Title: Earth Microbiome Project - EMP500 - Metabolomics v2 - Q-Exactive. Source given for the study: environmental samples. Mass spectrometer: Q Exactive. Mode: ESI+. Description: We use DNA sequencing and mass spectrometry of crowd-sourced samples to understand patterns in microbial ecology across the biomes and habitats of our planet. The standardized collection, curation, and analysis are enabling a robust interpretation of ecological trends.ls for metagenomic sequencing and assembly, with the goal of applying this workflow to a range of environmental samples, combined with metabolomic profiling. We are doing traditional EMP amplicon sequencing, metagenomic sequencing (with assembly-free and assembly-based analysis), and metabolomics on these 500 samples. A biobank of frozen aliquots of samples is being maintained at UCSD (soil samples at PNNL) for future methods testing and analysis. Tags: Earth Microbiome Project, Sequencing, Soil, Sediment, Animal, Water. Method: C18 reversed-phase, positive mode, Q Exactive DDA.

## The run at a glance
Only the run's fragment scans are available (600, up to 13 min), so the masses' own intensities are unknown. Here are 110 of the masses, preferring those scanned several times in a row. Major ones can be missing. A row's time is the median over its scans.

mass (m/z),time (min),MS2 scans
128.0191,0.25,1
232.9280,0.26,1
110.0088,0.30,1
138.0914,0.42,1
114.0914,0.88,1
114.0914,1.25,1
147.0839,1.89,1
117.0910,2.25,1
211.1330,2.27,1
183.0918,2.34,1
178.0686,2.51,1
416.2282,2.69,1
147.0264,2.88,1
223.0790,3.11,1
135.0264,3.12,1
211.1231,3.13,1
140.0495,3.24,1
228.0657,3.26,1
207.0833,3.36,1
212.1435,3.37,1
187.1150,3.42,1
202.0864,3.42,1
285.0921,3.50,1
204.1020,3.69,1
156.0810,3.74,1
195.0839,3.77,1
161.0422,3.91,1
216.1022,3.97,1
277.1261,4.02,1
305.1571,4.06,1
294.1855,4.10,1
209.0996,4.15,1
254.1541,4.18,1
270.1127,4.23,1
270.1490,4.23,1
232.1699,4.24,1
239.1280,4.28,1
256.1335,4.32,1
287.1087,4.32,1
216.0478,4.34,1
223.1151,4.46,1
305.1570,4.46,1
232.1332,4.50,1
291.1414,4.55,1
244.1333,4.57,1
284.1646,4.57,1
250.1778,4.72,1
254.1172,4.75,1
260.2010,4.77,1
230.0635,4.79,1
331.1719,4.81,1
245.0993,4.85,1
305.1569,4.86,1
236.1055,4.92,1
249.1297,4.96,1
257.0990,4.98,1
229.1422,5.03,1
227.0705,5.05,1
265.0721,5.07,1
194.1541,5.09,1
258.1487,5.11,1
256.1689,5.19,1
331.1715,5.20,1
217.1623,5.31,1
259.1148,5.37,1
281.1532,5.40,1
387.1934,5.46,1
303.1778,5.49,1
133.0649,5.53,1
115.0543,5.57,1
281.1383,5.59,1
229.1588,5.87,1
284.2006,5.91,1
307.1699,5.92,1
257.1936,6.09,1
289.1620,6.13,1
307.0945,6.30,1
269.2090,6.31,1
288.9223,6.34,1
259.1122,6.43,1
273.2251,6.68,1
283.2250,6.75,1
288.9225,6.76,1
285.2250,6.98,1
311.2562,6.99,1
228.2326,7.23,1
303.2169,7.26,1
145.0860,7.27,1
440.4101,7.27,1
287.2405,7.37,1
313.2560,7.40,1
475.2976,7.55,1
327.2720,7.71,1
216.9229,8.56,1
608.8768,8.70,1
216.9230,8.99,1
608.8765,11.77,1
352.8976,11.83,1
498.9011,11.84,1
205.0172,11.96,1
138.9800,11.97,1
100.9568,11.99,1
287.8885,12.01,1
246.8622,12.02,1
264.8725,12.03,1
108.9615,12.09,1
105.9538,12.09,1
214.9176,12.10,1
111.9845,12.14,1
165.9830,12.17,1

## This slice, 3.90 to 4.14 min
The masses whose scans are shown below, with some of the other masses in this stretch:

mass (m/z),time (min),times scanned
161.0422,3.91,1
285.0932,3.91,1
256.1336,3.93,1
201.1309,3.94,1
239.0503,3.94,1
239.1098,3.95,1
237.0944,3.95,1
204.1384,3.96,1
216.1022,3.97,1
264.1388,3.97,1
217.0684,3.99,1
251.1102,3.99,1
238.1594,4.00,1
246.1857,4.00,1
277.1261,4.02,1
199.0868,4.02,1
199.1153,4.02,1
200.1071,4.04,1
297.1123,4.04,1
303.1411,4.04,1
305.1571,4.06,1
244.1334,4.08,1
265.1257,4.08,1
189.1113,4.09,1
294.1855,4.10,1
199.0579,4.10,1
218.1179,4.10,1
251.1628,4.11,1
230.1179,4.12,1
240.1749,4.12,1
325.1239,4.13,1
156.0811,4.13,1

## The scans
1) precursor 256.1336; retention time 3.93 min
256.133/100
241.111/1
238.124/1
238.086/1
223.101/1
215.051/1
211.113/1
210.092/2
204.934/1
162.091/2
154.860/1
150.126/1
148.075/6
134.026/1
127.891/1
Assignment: Losses from the precursor: H2O to 238.124, CH3NO to 211.113, C2H6O to 210.092. C16H18NO2+; most likely C16H17NO2 as [M+H]+. No structure assigned.

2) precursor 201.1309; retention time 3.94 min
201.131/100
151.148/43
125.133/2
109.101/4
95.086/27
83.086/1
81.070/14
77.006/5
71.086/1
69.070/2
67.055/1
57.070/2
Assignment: Composition C11H21OS+; not identified further.

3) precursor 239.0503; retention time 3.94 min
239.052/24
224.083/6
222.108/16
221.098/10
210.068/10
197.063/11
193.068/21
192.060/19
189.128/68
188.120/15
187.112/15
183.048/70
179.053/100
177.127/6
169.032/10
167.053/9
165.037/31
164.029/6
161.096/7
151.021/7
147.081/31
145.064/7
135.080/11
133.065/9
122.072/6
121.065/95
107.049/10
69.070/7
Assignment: C13H12NaOS+; most likely C13H12OS as [M+Na]+. No structure assigned. Another ion of the same compound would help confirm this.

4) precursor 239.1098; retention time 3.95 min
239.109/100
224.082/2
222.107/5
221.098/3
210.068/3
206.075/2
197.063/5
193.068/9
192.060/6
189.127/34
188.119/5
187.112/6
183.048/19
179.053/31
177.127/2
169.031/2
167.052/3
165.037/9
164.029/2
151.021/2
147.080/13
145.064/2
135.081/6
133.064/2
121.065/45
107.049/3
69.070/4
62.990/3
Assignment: Composition C13H19O2S+; not identified further. Another ion of the same compound would help confirm this.

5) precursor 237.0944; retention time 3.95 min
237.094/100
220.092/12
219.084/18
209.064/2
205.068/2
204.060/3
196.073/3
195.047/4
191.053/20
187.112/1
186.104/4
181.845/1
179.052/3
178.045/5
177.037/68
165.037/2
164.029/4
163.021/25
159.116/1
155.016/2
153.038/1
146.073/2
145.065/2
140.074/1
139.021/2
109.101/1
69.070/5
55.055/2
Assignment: Composition C13H17O2S+; not identified further.

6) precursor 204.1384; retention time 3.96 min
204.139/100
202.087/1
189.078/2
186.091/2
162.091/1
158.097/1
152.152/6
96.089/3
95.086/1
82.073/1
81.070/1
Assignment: Losses from the precursor: C3H6 to 162.091, C2H6O to 158.097. Composition C13H18NO+; not identified further. Another ion of the same compound would help confirm this.

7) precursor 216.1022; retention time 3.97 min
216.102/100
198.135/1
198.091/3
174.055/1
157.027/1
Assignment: C13H14NO2+; most likely C13H13NO2 as [M+H]+. No structure assigned.
Possible structures for C13H13NO2 [M+H]+ (probability):
- 2-(propylamino)naphthalene-1,4-dione, CCCNC1=CC(=O)c2ccccc2C1=O 0.20
- not listed 0.80

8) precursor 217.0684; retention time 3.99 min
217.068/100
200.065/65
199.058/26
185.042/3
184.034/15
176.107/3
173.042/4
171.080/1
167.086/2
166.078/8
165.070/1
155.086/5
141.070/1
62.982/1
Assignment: Appears at about the same time as scan 3, and together they fit one molecule, C13H12OS, as [M+Na]+ there and [M+H]+ here. So this ion is probably C13H13OS+.
Possible structures for C13H12OS [M+H]+ (probability):
- 1-methylsulfinyl-4-phenylbenzene, CS(=O)c1ccc(-c2ccccc2)cc1 0.08
- 1-methylsulfinyl-2-phenylbenzene, CS(=O)c1ccccc1-c1ccccc1 0.06
- not listed 0.86

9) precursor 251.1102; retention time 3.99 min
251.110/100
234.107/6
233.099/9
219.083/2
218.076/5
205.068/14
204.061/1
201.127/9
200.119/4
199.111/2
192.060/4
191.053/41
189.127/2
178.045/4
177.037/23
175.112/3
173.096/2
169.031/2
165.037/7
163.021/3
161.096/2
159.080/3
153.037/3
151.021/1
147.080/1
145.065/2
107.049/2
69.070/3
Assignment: Composition C14H19O2S+; not identified further.

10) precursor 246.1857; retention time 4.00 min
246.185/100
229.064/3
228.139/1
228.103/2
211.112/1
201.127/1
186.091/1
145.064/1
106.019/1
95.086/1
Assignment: Losses from the precursor: C2H7N to 201.127. Composition C16H24NO+; not identified further. This scan alone may not settle the call.

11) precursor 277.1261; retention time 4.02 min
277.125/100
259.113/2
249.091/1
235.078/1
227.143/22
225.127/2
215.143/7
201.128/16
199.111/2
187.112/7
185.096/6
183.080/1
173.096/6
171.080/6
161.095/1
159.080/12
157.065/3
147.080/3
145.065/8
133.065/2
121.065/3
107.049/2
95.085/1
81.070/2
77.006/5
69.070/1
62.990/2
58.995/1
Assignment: Tentative composition C16H21O2S+.

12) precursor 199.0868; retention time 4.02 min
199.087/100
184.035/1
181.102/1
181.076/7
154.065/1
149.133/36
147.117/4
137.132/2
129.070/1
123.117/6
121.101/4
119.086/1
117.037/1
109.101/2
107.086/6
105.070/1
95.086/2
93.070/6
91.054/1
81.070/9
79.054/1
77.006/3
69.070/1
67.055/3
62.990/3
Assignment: Losses from the precursor: H2O to 181.076. Tentative composition C12H11N2O+.

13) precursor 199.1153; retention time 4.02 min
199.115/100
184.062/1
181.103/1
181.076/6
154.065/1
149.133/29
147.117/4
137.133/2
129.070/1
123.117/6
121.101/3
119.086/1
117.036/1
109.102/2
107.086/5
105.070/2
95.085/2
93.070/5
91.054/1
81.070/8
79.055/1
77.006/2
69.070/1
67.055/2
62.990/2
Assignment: Composition C11H19OS+; not identified further.

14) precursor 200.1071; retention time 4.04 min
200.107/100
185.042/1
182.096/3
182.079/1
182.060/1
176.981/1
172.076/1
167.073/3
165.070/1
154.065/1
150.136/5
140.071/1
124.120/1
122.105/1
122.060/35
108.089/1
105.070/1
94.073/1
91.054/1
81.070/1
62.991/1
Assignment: C13H14NO+; most likely C13H13NO as [M+H]+. No structure assigned.

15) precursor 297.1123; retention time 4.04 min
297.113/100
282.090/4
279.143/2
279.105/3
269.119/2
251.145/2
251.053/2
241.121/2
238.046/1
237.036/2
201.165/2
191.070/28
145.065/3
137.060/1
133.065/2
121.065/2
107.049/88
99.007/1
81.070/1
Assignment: C18H17O4+; most likely C18H16O4 as [M+H]+. No structure assigned.

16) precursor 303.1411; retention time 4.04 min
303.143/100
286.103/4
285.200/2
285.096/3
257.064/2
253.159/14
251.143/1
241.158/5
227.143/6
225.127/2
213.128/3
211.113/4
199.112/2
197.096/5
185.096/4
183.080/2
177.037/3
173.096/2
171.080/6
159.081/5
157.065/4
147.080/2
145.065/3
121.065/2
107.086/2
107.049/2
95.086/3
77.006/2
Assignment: Likely calcium adduct ion: CaC12H27N2O2S+.

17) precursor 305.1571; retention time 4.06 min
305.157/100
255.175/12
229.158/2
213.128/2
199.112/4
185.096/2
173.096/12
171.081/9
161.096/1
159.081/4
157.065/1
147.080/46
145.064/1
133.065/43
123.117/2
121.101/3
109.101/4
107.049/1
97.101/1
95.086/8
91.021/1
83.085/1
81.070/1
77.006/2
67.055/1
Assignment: Low-mass fragments fit 121.101 C9H13+, 109.101 C8H13+, 95.086 C7H11+. Candidate ion formulas, none certain: C18H25O2S+ 0.86; C12H26NaO7+ 0.08.

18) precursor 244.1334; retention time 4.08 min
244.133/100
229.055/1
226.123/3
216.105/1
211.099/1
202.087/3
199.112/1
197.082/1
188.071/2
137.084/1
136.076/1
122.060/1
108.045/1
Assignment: C15H18NO2+; most likely C15H17NO2 as [M+H]+. No structure assigned.
Possible structures for C15H17NO2 [M+H]+ (probability):
- Lemobiline, CC1c2c(n(C)c3ccccc3c2=O)OC1(C)C 0.31
- CCc1cc2c(c3c1C(=O)C(=O)N3)C(C)CC2C 0.09
- Sterostrein O, CC1(C)CC2=C(C1)C(C)(O)c1ccncc1C2=O 0.09
- CC=C1C2C=C(C)CC1(O)c1ccc(=O)[nH]c1C2 0.08
- Cc1cc2c3c(c1)C(C)CC(C)(C)N3C(=O)C2=O 0.06
- not listed 0.37

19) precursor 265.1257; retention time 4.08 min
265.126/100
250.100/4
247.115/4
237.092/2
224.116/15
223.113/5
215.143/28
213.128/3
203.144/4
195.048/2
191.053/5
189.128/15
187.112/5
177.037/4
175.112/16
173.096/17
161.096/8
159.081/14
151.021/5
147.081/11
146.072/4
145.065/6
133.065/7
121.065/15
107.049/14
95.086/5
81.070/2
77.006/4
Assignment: Losses from the precursor: H2O to 247.115. Tentative composition C15H21O2S+.

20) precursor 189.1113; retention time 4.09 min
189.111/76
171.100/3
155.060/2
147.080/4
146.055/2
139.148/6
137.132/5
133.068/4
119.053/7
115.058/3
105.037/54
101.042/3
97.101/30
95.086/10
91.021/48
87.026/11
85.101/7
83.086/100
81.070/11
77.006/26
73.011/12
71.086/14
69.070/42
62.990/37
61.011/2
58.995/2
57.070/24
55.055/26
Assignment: Low-mass fragments fit 97.101 C7H13+, 83.086 C6H11+, 71.086 C5H11+, 69.070 C5H9+, 57.070 C4H9+.

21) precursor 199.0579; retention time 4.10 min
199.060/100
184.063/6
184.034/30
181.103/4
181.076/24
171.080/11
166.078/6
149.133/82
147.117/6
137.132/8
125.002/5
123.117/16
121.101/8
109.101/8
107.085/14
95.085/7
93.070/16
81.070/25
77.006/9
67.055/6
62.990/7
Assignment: Tentative composition C13H11S+. Another ion of the same compound would help confirm this.

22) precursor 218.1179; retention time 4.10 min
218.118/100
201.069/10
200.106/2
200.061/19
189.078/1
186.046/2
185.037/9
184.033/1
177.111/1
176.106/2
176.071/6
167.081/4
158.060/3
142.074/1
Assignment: Losses from the precursor: C3H6 to 176.071. Composition C13H16NO2+; not identified further. This scan alone may not settle the call.

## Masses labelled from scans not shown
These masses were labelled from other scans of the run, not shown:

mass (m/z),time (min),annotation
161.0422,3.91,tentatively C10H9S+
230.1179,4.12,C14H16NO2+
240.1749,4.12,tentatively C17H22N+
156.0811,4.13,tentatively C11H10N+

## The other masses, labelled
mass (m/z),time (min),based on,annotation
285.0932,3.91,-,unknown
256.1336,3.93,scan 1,probably C16H17NO2 [M+H]+
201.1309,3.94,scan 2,C11H21OS+
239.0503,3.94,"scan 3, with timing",probably [M+Na]+ of the molecule that gives 217.0684 (C13H12OS)
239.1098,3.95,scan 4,probably C13H19O2S+
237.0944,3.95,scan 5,C13H17O2S+
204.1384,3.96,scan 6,probably C13H18NO+
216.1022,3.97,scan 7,probably C13H13NO2 [M+H]+
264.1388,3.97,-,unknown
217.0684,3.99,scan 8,probably C13H12OS [M+H]+
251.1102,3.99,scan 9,C14H19O2S+
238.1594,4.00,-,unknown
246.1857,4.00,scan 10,probably C16H24NO+
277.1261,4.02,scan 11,tentatively C16H21O2S+
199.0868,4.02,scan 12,tentatively C12H11N2O+
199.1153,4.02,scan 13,C11H19OS+
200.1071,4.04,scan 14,probably C13H13NO [M+H]+
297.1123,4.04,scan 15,probably C18H16O4 [M+H]+
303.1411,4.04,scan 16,probably a calcium adduct ion
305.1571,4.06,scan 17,unknown
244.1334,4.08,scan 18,probably C15H17NO2 [M+H]+
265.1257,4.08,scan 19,tentatively C15H21O2S+
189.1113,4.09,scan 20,unknown
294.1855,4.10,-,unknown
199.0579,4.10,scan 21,tentatively C13H11S+
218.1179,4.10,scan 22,probably C13H16NO2+
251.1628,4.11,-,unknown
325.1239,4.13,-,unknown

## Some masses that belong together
- At 3.99 min, 2 masses probably come from one molecule, C13H12OS: 217.0684 [M+H]+ and 239.0503 [M+Na]+.